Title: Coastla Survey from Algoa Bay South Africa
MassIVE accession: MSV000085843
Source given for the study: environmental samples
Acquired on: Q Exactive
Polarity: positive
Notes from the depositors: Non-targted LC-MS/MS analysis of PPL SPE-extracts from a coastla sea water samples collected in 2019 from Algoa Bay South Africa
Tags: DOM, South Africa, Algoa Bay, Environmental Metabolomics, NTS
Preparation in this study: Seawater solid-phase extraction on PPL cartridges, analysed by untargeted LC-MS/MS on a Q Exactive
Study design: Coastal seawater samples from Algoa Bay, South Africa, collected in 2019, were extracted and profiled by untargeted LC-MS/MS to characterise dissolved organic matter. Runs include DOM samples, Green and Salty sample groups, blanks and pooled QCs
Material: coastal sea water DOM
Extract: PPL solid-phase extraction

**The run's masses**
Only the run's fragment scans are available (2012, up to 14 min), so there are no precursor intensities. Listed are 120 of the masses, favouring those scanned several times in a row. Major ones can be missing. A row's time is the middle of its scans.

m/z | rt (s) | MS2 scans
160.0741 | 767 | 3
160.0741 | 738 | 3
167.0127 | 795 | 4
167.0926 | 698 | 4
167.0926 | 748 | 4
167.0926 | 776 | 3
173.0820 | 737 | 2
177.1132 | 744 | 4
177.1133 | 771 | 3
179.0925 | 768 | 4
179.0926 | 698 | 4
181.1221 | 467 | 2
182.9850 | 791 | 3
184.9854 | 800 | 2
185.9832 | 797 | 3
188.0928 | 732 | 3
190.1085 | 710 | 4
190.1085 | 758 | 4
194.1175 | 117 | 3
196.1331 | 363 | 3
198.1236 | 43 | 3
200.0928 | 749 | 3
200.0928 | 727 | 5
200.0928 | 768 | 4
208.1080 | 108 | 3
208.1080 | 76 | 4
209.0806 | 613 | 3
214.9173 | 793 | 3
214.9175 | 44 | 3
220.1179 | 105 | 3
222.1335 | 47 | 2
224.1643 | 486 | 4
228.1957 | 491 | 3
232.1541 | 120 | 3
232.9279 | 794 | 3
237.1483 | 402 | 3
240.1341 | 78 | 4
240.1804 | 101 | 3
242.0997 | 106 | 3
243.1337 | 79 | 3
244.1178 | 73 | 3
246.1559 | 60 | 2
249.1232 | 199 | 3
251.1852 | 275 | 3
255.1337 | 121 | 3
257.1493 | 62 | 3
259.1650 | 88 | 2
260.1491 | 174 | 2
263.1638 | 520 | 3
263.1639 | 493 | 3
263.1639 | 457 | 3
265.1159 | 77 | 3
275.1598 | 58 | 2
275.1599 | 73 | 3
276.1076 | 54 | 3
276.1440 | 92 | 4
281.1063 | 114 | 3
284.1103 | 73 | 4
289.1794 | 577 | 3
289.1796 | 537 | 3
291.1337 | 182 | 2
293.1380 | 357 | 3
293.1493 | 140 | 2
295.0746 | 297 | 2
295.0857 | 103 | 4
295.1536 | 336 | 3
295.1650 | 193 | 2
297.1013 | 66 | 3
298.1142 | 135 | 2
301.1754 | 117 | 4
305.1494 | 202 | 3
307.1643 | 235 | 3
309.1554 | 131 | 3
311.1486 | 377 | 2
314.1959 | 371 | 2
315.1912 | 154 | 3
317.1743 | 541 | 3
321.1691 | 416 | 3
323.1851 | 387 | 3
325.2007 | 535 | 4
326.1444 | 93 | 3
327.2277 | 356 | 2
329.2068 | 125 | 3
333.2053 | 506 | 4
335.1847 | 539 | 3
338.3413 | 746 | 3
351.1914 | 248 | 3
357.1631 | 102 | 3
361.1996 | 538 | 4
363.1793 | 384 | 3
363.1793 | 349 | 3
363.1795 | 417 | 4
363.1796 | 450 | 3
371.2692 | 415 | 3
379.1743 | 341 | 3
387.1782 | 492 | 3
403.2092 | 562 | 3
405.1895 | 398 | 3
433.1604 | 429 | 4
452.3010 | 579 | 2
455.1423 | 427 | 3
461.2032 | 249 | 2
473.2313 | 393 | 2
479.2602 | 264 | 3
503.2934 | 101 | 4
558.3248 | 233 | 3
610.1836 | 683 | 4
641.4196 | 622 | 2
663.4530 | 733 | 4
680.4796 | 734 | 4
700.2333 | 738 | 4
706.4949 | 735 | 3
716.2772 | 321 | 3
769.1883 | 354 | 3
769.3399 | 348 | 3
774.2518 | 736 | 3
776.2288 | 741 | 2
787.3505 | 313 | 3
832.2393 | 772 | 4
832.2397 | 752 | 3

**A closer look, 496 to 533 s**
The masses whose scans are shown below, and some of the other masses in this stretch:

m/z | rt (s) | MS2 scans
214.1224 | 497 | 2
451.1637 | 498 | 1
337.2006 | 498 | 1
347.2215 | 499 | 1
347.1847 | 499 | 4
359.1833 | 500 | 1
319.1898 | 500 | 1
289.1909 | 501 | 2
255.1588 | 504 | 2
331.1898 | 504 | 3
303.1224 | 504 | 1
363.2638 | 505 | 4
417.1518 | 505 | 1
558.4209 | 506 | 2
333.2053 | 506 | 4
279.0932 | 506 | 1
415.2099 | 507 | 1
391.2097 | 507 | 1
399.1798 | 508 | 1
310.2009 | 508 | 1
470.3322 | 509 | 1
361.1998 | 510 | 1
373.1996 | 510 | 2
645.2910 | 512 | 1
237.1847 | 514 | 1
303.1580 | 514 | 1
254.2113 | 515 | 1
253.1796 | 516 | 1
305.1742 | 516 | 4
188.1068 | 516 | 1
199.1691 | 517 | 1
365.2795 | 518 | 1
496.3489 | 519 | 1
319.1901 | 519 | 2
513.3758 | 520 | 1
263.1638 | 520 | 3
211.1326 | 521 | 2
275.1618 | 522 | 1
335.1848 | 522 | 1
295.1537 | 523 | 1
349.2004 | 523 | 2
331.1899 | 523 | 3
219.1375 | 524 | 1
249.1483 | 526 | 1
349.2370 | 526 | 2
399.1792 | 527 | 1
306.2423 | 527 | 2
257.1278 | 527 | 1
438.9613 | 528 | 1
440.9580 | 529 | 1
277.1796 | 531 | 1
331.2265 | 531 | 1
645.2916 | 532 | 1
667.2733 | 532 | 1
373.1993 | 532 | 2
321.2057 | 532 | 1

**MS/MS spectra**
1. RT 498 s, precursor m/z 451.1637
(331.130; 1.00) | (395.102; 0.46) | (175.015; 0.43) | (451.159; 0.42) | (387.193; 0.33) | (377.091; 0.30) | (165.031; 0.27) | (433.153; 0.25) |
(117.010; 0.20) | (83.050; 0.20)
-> Tentative composition C19H33O8P2+.
Assigned peaks: 83.050 C5H7O+; 165.031 C5H10O4P+; 175.015 C6H8O4P+; 377.091 C15H23O7P2+ (C4H10O lost); 395.102 C15H25O8P2+ (C4H8 lost)

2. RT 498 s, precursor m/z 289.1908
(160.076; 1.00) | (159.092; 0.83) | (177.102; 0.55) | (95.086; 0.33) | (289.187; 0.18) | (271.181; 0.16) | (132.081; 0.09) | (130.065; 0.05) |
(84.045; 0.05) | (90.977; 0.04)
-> Level 3: related to the [M+H]+ ion of Trp-C7:0, CCCCCCC(=O)NC(Cc1c[nH]c2ccccc12)C(=O)O, with -CO (-27.9949 Da). Likely C17H24N2O2, observed as [M+H]+. The formula is firmer than the structure.
Assigned peaks: 95.086 C7H11+ (C10H14N2O2 lost); 130.065 C9H8N+ (C8H17NO2 lost); 132.081 C9H10N+ (C8H15NO2 lost); 159.092 C10H11N2+ (C7H14O2 lost); 160.076 C10H10NO+ (C7H15NO lost); 177.102 C10H13N2O+ (C7H12O lost); 271.181 C17H23N2O+ (H2O lost)

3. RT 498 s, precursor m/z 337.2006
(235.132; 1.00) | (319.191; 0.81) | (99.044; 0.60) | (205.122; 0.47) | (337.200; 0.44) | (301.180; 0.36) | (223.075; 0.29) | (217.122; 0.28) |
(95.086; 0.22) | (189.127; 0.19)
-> Ion C19H29O5+, likely [M+H]+ of C19H28O5; structure open.
Assigned peaks: 95.086 C7H11+; 99.044 C5H7O2+; 189.127 C13H17O+ (C6H12O4 lost); 205.122 C13H17O2+ (C6H12O3 lost); 217.122 C14H17O2+ (C5H12O3 lost); 235.132 C14H19O3+ (C5H10O2 lost); 301.180 C19H25O3+ (2 H2O lost); 319.191 C19H27O4+ (H2O lost); 337.200 C19H29O5+ (precursor)

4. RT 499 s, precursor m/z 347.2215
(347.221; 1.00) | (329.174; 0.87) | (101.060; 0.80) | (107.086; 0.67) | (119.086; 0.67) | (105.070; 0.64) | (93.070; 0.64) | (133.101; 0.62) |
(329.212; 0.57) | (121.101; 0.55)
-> Ion C21H31O4+, likely [M+H]+ of C21H30O4; structure open.
Assigned peaks: 93.070 C7H9+; 101.060 C5H9O2+; 105.070 C8H9+; 107.086 C8H11+; 119.086 C9H11+; 121.101 C9H13+; 133.101 C10H13+; 329.212 C21H29O3+ (H2O lost); 347.221 C21H31O4+ (precursor)

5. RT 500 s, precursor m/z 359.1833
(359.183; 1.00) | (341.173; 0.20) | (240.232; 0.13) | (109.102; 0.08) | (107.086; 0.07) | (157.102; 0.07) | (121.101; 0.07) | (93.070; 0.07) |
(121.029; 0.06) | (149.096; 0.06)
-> Comes out with scan 3, and the two masses fit one molecule, C19H28O5, as [M+H]+ there and [M+Na]+ here. The ion is then C19H28NaO5+.
Assigned peaks: 93.070 C7H9+; 107.086 C8H11+; 109.102 C8H13+; 121.029 C7H5O2+; 121.101 C9H13+; 149.096 C10H13O+; 157.102 C12H13+; 341.173 C19H26NaO4+ (H2O lost); 359.183 C19H28NaO5+ (precursor)

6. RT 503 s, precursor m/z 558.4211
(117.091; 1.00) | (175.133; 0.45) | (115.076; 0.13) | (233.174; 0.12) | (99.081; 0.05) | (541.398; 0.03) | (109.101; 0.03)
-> Tentatively PPG (9), CC(O)COC(C)COC(C)COC(C)COC(C)COC(C)COC(C)COC(C)COC(C)CO (C27H56O10, [M+NH4]+). Likely class: Organooxygen compounds.
Assigned peaks: 99.081 C6H11O+; 115.076 C6H11O2+; 117.091 C6H13O2+; 175.133 C9H19O3+
Possible structures for C27H56O10 [M+NH4]+ (probability): PPG (9), CC(O)COC(C)COC(C)COC(C)COC(C)COC(C)COC(C)COC(C)COC(C)CO: 0.66; something else: 0.34

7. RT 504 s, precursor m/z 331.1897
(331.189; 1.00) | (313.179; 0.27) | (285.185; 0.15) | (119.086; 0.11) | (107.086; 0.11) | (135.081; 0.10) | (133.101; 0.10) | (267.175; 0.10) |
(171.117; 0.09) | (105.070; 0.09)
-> Precursor loses H2O to 313.179, CH2O2 to 285.185, CH2O2 + H2O to 267.175. Small ions: 171.117 C13H15+, 135.081 C9H11O+, 133.101 C10H13+, 119.086 C9H11+, 107.086 C8H11+, 105.070 C8H9+. No formula scored well. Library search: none.

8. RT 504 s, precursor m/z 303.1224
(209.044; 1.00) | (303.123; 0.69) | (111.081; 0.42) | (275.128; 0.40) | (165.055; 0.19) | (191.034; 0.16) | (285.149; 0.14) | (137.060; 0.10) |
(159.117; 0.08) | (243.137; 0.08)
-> Composition C17H19O5+; not identified further.
Assigned peaks: 111.081 C7H11O+ (C10H8O4 lost); 137.060 C8H9O2+ (C9H10O3 lost); 159.117 C12H15+ (C5H4O5 lost); 165.055 C9H9O3+ (C8H10O2 lost); 191.034 C10H7O4+ (C7H12O lost); 209.044 C10H9O5+ (C7H10 lost); 275.128 C16H19O4+ (CO lost); 303.123 C17H19O5+ (precursor)

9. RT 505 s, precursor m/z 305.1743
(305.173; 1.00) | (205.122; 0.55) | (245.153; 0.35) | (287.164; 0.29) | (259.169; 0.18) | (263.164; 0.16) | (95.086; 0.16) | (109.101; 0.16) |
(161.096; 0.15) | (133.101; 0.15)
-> Precursor loses H2O to 287.164, C2H2O to 263.164, CH2O2 to 259.169, C2H4O2 to 245.153. Small ions: 133.101 C10H13+, 109.101 C8H13+, 95.086 C7H11+. No formula scored well. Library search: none.

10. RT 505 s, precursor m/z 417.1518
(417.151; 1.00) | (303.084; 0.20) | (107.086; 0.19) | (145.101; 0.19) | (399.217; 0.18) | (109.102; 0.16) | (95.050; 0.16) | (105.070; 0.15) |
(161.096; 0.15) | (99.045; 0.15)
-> Tentative composition C20H26NaO8+.
Assigned peaks: 95.050 C6H7O+; 99.045 C5H7O2+; 105.070 C8H9+; 107.086 C8H11+; 109.102 C8H13+; 145.101 C11H13+; 161.096 C11H13O+; 303.084 C14H16NaO6+ (C6H10O2 lost); 417.151 C20H26NaO8+ (precursor)

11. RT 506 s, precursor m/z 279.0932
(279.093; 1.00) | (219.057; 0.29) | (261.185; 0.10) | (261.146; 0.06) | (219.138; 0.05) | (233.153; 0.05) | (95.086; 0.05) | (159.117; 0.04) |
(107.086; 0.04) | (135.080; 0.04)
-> Tentative composition C18H16OP+.

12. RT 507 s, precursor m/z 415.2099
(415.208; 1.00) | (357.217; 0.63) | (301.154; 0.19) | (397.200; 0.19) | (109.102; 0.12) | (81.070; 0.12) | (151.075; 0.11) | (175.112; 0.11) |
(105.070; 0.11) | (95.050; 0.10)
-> Precursor loses H2O to 397.200. Small ions: 109.102 C8H13+, 105.070 C8H9+, 95.050 C6H7O+, 81.070 C6H9+. No formula scored well. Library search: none.

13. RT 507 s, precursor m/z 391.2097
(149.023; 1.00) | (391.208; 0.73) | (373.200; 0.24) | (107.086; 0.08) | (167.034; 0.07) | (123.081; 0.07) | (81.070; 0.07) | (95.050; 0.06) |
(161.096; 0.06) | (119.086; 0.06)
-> Precursor loses H2O to 373.200. Small ions: 123.081 C8H11O+, 119.086 C9H11+, 107.086 C8H11+, 95.050 C6H7O+, 81.070 C6H9+. No formula scored well. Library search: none. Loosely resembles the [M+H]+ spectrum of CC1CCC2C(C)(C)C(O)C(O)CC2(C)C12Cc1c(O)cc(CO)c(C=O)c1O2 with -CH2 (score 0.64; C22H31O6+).

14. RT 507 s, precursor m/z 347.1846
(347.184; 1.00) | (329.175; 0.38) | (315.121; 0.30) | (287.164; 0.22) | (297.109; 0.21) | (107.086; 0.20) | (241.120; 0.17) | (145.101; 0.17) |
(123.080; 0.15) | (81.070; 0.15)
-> Precursor loses H2O to 329.175, C2H4O2 to 287.164. Small ions: 145.101 C11H13+, 123.080 C8H11O+, 107.086 C8H11+, 81.070 C6H9+. No formula scored well. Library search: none.

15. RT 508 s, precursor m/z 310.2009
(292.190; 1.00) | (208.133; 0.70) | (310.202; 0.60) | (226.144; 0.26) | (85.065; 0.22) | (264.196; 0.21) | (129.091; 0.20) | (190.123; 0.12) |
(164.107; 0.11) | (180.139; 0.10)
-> Composition C17H28NO4+; not identified further.
Assigned peaks: 85.065 C5H9O+; 129.091 C7H13O2+ (C10H15NO2 lost); 164.107 C10H14NO+ (C7H14O3 lost); 180.139 C11H18NO+ (C6H10O3 lost); 190.123 C12H16NO+ (C5H12O3 lost); 208.133 C12H18NO2+ (C5H10O2 lost); 226.144 C12H20NO3+ (C5H8O lost); 264.196 C16H26NO2+ (CH2O2 lost); 292.190 C17H26NO3+ (H2O lost); 310.202 C17H28NO4+ (precursor)

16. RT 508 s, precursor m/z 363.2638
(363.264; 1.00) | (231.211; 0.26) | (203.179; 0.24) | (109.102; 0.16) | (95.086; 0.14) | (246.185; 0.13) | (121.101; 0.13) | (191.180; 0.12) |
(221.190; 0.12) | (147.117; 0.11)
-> Tentative composition C21H35N2O3+.
Assigned peaks: 95.086 C7H11+; 109.102 C8H13+; 121.101 C9H13+; 147.117 C11H15+; 191.180 C14H23+ (C7H12N2O3 lost); 203.179 C15H23+ (C6H12N2O3 lost); 221.190 C15H25O+ (C6H10N2O2 lost); 231.211 C17H27+ (C4H8N2O3 lost); 246.185 C16H24NO+ (C5H11NO2 lost); 363.264 C21H35N2O3+ (precursor)

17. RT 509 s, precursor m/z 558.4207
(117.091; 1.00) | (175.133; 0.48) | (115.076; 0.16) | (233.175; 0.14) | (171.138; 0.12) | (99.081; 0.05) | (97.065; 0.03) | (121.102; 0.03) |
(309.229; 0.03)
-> Tentatively PPG (9), CC(O)COC(C)COC(C)COC(C)COC(C)COC(C)COC(C)COC(C)COC(C)CO (C27H56O10, [M+NH4]+). Likely class: Organooxygen compounds.
Assigned peaks: 99.081 C6H11O+; 115.076 C6H11O2+; 117.091 C6H13O2+; 171.138 C10H19O2+; 175.133 C9H19O3+; 233.175 C12H25O4+
Possible structures for C27H56O10 [M+NH4]+ (probability): PPG (9), CC(O)COC(C)COC(C)COC(C)COC(C)COC(C)COC(C)COC(C)COC(C)CO: 0.66; something else: 0.34

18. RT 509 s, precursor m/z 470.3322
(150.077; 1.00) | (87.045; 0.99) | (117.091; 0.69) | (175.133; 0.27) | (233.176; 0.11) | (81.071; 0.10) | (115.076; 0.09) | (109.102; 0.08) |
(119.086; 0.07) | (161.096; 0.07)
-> Small ions: 150.077 C6H8N5+, 119.086 C9H11+, 117.091 C6H13O2+, 115.076 C6H11O2+, 87.045 C4H7O2+, 81.071 C6H9+. No formula scored well. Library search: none.

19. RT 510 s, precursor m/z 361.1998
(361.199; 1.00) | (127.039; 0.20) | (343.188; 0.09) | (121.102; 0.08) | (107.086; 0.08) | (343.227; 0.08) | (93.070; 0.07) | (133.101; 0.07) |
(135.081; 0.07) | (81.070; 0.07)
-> Small ions: 135.081 C9H11O+, 133.101 C10H13+, 127.039 C6H7O3+, 121.102 C9H13+, 107.086 C8H11+, 93.070 C7H9+, 81.070 C6H9+. No formula scored well. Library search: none.

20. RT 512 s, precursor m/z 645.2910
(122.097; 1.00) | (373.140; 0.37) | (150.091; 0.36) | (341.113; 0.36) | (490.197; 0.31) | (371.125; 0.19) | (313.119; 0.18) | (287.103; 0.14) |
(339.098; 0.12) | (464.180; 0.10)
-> Tentative composition C35H41N4O8+. Likely class: Tetrapyrroles and derivatives.
Assigned peaks: 122.097 C8H12N+; 150.091 C9H12NO+; 287.103 C15H15N2O4+; 313.119 C17H17N2O4+; 339.098 C18H15N2O5+; 341.113 C18H17N2O5+; 371.125 C19H19N2O6+; 373.140 C19H21N2O6+; 490.197 C27H28N3O6+ (C8H13NO2 lost)

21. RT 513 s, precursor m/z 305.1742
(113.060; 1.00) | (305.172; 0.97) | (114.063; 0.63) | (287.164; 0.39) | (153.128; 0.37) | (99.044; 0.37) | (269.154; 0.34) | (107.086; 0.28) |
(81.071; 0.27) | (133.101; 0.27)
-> Precursor loses H2O to 287.164, 2 H2O to 269.154. Small ions: 153.128 C10H17O+, 133.101 C10H13+, 113.060 C6H9O2+, 107.086 C8H11+, 99.044 C5H7O2+, 81.071 C6H9+. No formula scored well. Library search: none.

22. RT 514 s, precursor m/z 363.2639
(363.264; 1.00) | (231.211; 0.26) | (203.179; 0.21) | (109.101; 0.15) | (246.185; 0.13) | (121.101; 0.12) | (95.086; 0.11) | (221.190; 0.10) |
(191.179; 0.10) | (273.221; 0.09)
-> Tentative composition C21H35N2O3+.
Assigned peaks: 95.086 C7H11+; 109.101 C8H13+; 121.101 C9H13+; 191.179 C14H23+ (C7H12N2O3 lost); 203.179 C15H23+ (C6H12N2O3 lost); 221.190 C15H25O+ (C6H10N2O2 lost); 231.211 C17H27+ (C4H8N2O3 lost); 246.185 C16H24NO+ (C5H11NO2 lost); 273.221 C19H29O+ (C2H6N2O2 lost); 363.264 C21H35N2O3+ (precursor)

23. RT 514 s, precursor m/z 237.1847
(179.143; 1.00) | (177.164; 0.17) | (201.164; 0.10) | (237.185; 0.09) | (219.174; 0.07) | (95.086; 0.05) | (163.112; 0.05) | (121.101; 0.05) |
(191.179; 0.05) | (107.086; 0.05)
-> Composition C15H25O2+; not identified further.
Assigned peaks: 95.086 C7H11+ (C8H14O2 lost); 107.086 C8H11+ (C7H14O2 lost); 121.101 C9H13+ (C6H12O2 lost); 163.112 C11H15O+ (C4H10O lost); 177.164 C13H21+ (C2H4O2 lost); 179.143 C12H19O+ (C3H6O lost); 191.179 C14H23+ (CH2O2 lost); 201.164 C15H21+ (2 H2O lost); 219.174 C15H23O+ (H2O lost); 237.185 C15H25O2+ (precursor)

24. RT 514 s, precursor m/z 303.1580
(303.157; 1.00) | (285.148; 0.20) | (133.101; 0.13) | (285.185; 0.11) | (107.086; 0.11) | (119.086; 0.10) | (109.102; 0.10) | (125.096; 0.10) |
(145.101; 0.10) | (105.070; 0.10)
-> Precursor loses H2O to 285.148. Small ions: 145.101 C11H13+, 133.101 C10H13+, 125.096 C8H13O+, 119.086 C9H11+, 109.102 C8H13+, 107.086 C8H11+, 105.070 C8H9+. No formula scored well. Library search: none.

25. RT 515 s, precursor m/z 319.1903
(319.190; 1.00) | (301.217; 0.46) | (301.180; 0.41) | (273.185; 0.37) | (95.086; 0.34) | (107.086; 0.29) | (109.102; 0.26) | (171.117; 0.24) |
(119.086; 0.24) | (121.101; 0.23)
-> Composition C19H27O4+; not identified further.
Assigned peaks: 95.086 C7H11+; 107.086 C8H11+; 109.102 C8H13+; 119.086 C9H11+; 121.101 C9H13+ (C10H14O4 lost); 171.117 C13H15+ (C6H12O4 lost); 273.185 C18H25O2+ (CH2O2 lost); 301.180 C19H25O3+ (H2O lost); 319.190 C19H27O4+ (precursor)

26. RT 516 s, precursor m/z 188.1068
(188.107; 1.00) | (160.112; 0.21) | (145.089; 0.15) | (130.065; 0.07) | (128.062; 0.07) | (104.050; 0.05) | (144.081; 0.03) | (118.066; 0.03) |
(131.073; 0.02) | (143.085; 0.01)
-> Composition C12H14NO+; not identified further.
Assigned peaks: 104.050 C7H6N+ (C5H8O lost); 118.066 C8H8N+ (C4H6O lost); 128.062 C10H8+•; 130.065 C9H8N+ (C3H6O lost); 143.085 C11H11+ (CH3NO lost); 144.081 C10H10N+ (C2H4O lost); 145.089 C10H11N+•; 160.112 C11H14N+ (CO lost); 188.107 C12H14NO+ (precursor)

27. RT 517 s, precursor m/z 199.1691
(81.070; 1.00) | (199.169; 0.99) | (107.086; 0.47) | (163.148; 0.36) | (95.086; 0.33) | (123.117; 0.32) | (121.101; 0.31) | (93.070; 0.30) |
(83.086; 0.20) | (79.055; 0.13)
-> Composition C12H23O2+; not identified further.
Assigned peaks: 79.055 C6H7+; 81.070 C6H9+ (C6H14O2 lost); 83.086 C6H11+ (C6H12O2 lost); 93.070 C7H9+; 95.086 C7H11+ (C5H12O2 lost); 107.086 C8H11+; 121.101 C9H13+; 123.117 C9H15+ (C3H8O2 lost); 163.148 C12H19+ (2 H2O lost); 199.169 C12H23O2+ (precursor)

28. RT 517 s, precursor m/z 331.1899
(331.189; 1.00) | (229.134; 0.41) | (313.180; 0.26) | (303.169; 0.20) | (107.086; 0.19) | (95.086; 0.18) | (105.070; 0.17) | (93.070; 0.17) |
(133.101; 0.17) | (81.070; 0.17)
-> Precursor loses H2O to 313.180. Small ions: 133.101 C10H13+, 107.086 C8H11+, 105.070 C8H9+, 95.086 C7H11+, 93.070 C7H9+, 81.070 C6H9+. No formula scored well. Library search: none.

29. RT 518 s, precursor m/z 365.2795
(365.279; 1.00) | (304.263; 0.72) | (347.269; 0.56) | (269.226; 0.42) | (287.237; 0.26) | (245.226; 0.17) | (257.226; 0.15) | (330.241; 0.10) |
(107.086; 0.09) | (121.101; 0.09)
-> Ion C21H37N2O3+, likely [M+H]+ of C21H36N2O3; structure open.
Assigned peaks: 107.086 C8H11+; 121.101 C9H13+; 245.226 C18H29+ (C3H8N2O3 lost); 257.226 C19H29+ (C2H8N2O3 lost); 269.226 C20H29+; 287.237 C20H31O+ (CH6N2O2 lost); 304.263 C20H34NO+ (CH3NO2 lost); 347.269 C21H35N2O2+ (H2O lost); 365.279 C21H37N2O3+ (precursor)

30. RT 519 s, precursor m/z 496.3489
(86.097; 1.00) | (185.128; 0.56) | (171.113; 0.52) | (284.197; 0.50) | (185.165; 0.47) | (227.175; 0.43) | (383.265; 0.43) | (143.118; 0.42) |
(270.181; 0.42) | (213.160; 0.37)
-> Ion C25H46N5O5+, likely [M+H]+ of C25H45N5O5; structure open. Likely class: Carboxylic acids and derivatives.
Assigned peaks: 86.097 C5H12N+; 143.118 C7H15N2O+; 171.113 C8H15N2O2+; 185.128 C9H17N2O2+; 185.165 C10H21N2O+; 213.160 C11H21N2O2+; 227.175 C12H23N2O2+; 270.181 C13H24N3O3+; 284.197 C14H26N3O3+; 383.265 C19H35N4O4+ (C6H11NO lost)

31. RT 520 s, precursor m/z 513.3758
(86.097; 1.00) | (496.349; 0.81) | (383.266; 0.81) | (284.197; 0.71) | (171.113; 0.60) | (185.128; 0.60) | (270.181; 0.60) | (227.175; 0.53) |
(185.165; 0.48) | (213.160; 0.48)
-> Comes out with scan 30, and the two masses fit one molecule, C25H45N5O5, as [M+H]+ there and [M+NH4]+ here. That would make the ion C25H49N6O5+.
Assigned peaks: 86.097 C5H12N+; 171.113 C8H15N2O2+; 185.128 C9H17N2O2+; 185.165 C10H21N2O+; 213.160 C11H21N2O2+; 227.175 C12H23N2O2+; 270.181 C13H24N3O3+; 284.197 C14H26N3O3+; 383.266 C19H35N4O4+ (C6H14N2O lost); 496.349 C25H46N5O5+ (NH3 lost)

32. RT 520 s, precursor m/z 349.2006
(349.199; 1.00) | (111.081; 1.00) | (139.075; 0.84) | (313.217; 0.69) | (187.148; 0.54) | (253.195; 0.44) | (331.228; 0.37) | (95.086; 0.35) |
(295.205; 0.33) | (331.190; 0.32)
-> Precursor loses C6H10O5 to 187.148. Small ions: 111.081 C7H11O+, 95.086 C7H11+. No formula scored well. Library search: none.

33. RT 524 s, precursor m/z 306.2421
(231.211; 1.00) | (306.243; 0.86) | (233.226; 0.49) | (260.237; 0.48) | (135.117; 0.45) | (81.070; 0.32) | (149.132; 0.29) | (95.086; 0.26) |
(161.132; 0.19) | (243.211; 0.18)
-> Composition C19H32NO2+; not identified further.
Assigned peaks: 81.070 C6H9+; 95.086 C7H11+; 135.117 C10H15+ (C9H17NO2 lost); 149.132 C11H17+ (C8H15NO2 lost); 161.132 C12H17+ (C7H15NO2 lost); 231.211 C17H27+ (C2H5NO2 lost); 233.226 C17H29+ (C2H3NO2 lost); 243.211 C18H27+ (CH5NO2 lost); 260.237 C18H30N+ (CH2O2 lost); 306.243 C19H32NO2+ (precursor)

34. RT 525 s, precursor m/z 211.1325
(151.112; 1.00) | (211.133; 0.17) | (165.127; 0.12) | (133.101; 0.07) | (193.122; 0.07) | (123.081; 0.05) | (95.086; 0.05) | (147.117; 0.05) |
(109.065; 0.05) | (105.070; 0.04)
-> Ion C12H19O3+, likely [M+H]+ of C12H18O3; structure open.
Assigned peaks: 95.086 C7H11+ (C5H8O3 lost); 105.070 C8H9+ (C4H10O3 lost); 109.065 C7H9O+ (C5H10O2 lost); 123.081 C8H11O+ (C4H8O2 lost); 133.101 C10H13+ (C2H6O3 lost); 147.117 C11H15+ (CH2O2 + H2O lost); 151.112 C10H15O+ (C2H4O2 lost); 165.127 C11H17O+ (CH2O2 lost); 193.122 C12H17O2+ (H2O lost); 211.133 C12H19O3+ (precursor)
Possible structures for C12H18O3 [M+H]+ (probability): Jasmonic acid, CCC=CCC1C(=O)CCC1CC(=O)O: 0.21; CCCc1oc(CCC(=O)O)c(C)c1C (in silico): 0.09; something else: 0.70

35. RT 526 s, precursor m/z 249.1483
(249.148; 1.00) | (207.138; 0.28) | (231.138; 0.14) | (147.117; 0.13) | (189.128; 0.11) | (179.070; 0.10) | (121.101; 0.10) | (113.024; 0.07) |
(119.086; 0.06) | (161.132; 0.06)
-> Composition C15H21O3+; not identified further.
Assigned peaks: 113.024 C5H5O3+ (C10H16 lost); 119.086 C9H11+ (C6H10O3 lost); 121.101 C9H13+ (C6H8O3 lost); 147.117 C11H15+ (C4H6O3 lost); 161.132 C12H17+ (C3H4O3 lost); 179.070 C10H11O3+ (C5H10 lost); 189.128 C13H17O+ (C2H4O2 lost); 207.138 C13H19O2+ (C2H2O lost); 231.138 C15H19O2+ (H2O lost); 249.148 C15H21O3+ (precursor)

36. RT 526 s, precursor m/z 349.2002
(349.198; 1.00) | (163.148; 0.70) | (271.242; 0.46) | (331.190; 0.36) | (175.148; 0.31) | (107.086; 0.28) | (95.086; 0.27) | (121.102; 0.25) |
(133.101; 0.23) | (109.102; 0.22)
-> Precursor loses H2O to 331.190. Small ions: 163.148 C12H19+, 133.101 C10H13+, 121.102 C9H13+, 109.102 C8H13+, 107.086 C8H11+, 95.086 C7H11+. No formula scored well. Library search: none.

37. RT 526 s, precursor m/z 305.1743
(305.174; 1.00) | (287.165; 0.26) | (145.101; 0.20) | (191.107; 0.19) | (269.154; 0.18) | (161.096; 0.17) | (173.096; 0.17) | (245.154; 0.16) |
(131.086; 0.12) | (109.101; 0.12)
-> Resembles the [M+H]+ spectrum of parthenolide (C=C1C(=O)OC2C1CCC(C)=CCCC1(C)OC21, m/z 249.1485); the precursor differs by +C3H4O. That gives C18H24O4 ([M+H]+). The link is tentative.
Assigned peaks: 109.101 C8H13+ (C10H12O4 lost); 131.086 C10H11+ (C8H14O4 lost); 145.101 C11H13+ (C7H12O4 lost); 161.096 C11H13O+ (C7H12O3 lost); 173.096 C12H13O+ (C6H12O3 lost); 191.107 C12H15O2+ (C6H10O2 lost); 245.154 C16H21O2+ (C2H4O2 lost); 269.154 C18H21O2+ (2 H2O lost); 287.165 C18H23O3+ (H2O lost); 305.174 C18H25O4+ (precursor)

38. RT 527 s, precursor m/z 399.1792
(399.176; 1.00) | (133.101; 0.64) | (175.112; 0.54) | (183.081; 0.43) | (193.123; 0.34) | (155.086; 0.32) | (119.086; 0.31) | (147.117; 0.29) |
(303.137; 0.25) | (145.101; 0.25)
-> Small ions: 155.086 C12H11+, 147.117 C11H15+, 145.101 C11H13+, 133.101 C10H13+, 119.086 C9H11+. Formula candidates: C15H31N2O8S+ 0.13. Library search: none.

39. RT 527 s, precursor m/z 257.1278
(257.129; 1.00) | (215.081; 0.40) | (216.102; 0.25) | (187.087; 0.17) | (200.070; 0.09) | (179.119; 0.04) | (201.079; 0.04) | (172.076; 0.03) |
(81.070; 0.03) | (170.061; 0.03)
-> Tentative composition C15H17N2O2+.
Assigned peaks: 81.070 C6H9+ (C9H8N2O2 lost); 170.061 C11H8NO+ (C4H9NO lost); 172.076 C11H10NO+ (C4H7NO lost); 187.087 C11H11N2O+ (C4H6O lost); 200.070 C12H10NO2+ (C3H7N lost); 215.081 C12H11N2O2+ (C3H6 lost); 216.102 C13H14NO2+ (C2H3N lost); 257.129 C15H17N2O2+ (precursor)

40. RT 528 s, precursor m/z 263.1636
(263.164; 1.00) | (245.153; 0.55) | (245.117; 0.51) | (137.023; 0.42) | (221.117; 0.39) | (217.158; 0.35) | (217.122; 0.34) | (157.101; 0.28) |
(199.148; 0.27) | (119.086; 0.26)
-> Composition C16H23O3+; not identified further.
Assigned peaks: 119.086 C9H11+ (C7H12O3 lost); 137.023 C7H5O3+ (C9H18 lost); 157.101 C12H13+ (C4H10O3 lost); 199.148 C15H19+ (CH2O2 + H2O lost); 217.122 C14H17O2+ (C2H6O lost); 217.158 C15H21O+ (CH2O2 lost); 221.117 C13H17O3+ (C3H6 lost); 245.153 C16H21O2+ (H2O lost); 263.164 C16H23O3+ (precursor)
Possible structures for C16H24O4 [M+H-H2O]+ (probability): CC1CCCC=CC2CC(O)CC2C(O)C=CC(=O)O1: 0.22; something else: 0.78

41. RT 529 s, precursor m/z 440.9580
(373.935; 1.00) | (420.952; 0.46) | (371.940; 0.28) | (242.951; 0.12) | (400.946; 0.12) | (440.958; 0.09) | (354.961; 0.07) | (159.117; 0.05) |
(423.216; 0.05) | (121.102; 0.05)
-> Precursor loses HF to 420.952. Small ions: 159.117 C12H15+. No formula scored well. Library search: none.

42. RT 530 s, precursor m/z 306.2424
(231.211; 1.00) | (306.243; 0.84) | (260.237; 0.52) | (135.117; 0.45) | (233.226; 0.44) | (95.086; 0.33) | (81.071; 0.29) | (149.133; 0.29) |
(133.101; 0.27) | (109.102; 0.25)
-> Composition C19H32NO2+; not identified further.
Assigned peaks: 81.071 C6H9+; 95.086 C7H11+; 109.102 C8H13+ (C11H19NO2 lost); 133.101 C10H13+ (C9H19NO2 lost); 135.117 C10H15+ (C9H17NO2 lost); 149.133 C11H17+ (C8H15NO2 lost); 231.211 C17H27+ (C2H5NO2 lost); 260.237 C18H30N+ (CH2O2 lost); 306.243 C19H32NO2+ (precursor)

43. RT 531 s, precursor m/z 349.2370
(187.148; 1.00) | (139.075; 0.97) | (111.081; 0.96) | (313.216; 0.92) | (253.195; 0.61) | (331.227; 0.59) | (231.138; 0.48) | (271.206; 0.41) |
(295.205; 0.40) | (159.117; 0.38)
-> Ion C21H33O4+, likely [M+H]+ of C21H32O4; structure open.
Assigned peaks: 111.081 C7H11O+; 139.075 C8H11O2+; 159.117 C12H15+ (C9H18O4 lost); 187.148 C14H19+ (C7H14O4 lost); 231.138 C15H19O2+ (C6H14O2 lost); 253.195 C19H25+; 271.206 C19H27O+ (C2H6O3 lost); 313.216 C21H29O2+ (2 H2O lost); 331.227 C21H31O3+ (H2O lost)
Possible structures for C21H32O4 [M+H]+ (probability): Alfadolone, CC12CC(=O)C3C(CCC4CC(O)CCC43C)C1CCC2C(=O)CO: 0.07; CC(=O)C1(O)CCC2C3CCC4CC(O)CCC4(C)C3C(=O)CC21C: 0.04; something else: 0.89

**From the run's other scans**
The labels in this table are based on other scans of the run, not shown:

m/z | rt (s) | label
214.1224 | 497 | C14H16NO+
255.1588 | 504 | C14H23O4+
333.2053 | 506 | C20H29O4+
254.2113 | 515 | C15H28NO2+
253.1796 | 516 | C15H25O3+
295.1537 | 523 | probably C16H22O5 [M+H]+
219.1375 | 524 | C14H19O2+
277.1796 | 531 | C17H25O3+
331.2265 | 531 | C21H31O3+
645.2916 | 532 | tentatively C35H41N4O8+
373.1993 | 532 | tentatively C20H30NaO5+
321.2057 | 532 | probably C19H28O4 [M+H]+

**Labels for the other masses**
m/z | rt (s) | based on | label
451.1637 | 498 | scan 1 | tentatively C19H33O8P2+
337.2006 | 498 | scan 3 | probably C19H28O5 [M+H]+
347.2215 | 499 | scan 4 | probably C21H30O4 [M+H]+
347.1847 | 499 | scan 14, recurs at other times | unlabelled (perhaps background, or a peak's tail)
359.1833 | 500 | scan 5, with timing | probably [M+Na]+ of the molecule that gives 337.2006 (C19H28O5)
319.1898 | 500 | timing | probably [M+H-H2O]+ of the molecule that gives 337.2006 (C19H28O5)
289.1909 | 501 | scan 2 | probably C17H24N2O2 [M+H]+
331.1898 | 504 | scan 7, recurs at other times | unlabelled (perhaps background, or a peak's tail)
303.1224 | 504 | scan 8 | C17H19O5+
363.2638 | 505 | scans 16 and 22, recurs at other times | tentatively C21H35N2O3+ (perhaps background, or a peak's tail)
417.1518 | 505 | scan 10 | tentatively C20H26NaO8+
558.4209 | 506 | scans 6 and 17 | tentatively PPG (9), C27H56O10 [M+NH4]+, usually a lab contaminant
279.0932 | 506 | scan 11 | tentatively C18H16OP+
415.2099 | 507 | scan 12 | unlabelled
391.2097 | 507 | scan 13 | unlabelled
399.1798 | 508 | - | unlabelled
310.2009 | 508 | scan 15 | C17H28NO4+
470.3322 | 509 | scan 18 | unlabelled
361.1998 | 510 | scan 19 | unlabelled
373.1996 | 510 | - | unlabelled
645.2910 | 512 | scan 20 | tentatively C35H41N4O8+
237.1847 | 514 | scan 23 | C15H25O2+
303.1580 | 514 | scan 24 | unlabelled
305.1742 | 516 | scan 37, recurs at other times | probably C18H24O4 [M+H]+ (perhaps background, or a peak's tail)
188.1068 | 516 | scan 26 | C12H14NO+
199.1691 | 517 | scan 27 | C12H23O2+
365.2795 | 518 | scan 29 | probably C21H36N2O3 [M+H]+
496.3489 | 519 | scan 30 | probably C25H45N5O5 [M+H]+
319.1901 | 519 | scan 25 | C19H27O4+
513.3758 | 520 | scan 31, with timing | probably [M+NH4]+ of the molecule that gives 496.3489 (C25H45N5O5)
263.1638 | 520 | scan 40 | C16H23O3+
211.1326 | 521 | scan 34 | probably C12H18O3 [M+H]+
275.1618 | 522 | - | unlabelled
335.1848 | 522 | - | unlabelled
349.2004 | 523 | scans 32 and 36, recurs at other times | unlabelled (perhaps background, or a peak's tail)
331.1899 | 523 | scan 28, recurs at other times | unlabelled (perhaps background, or a peak's tail)
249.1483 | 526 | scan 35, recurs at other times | C15H21O3+ (perhaps background, or a peak's tail)
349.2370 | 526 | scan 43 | probably C21H32O4 [M+H]+
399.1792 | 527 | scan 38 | unlabelled
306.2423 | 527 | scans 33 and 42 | C19H32NO2+
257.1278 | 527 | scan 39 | tentatively C15H17N2O2+
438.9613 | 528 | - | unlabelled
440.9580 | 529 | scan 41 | unlabelled
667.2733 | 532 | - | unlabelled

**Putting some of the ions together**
- At 498 s, 3 masses probably come from one molecule, C19H28O5: 337.2006 [M+H]+, 359.1833 [M+Na]+ and 319.1898 [M+H-H2O]+.
- At 519 s, 2 masses probably come from one molecule, C25H45N5O5: 496.3489 [M+H]+ and 513.3758 [M+NH4]+.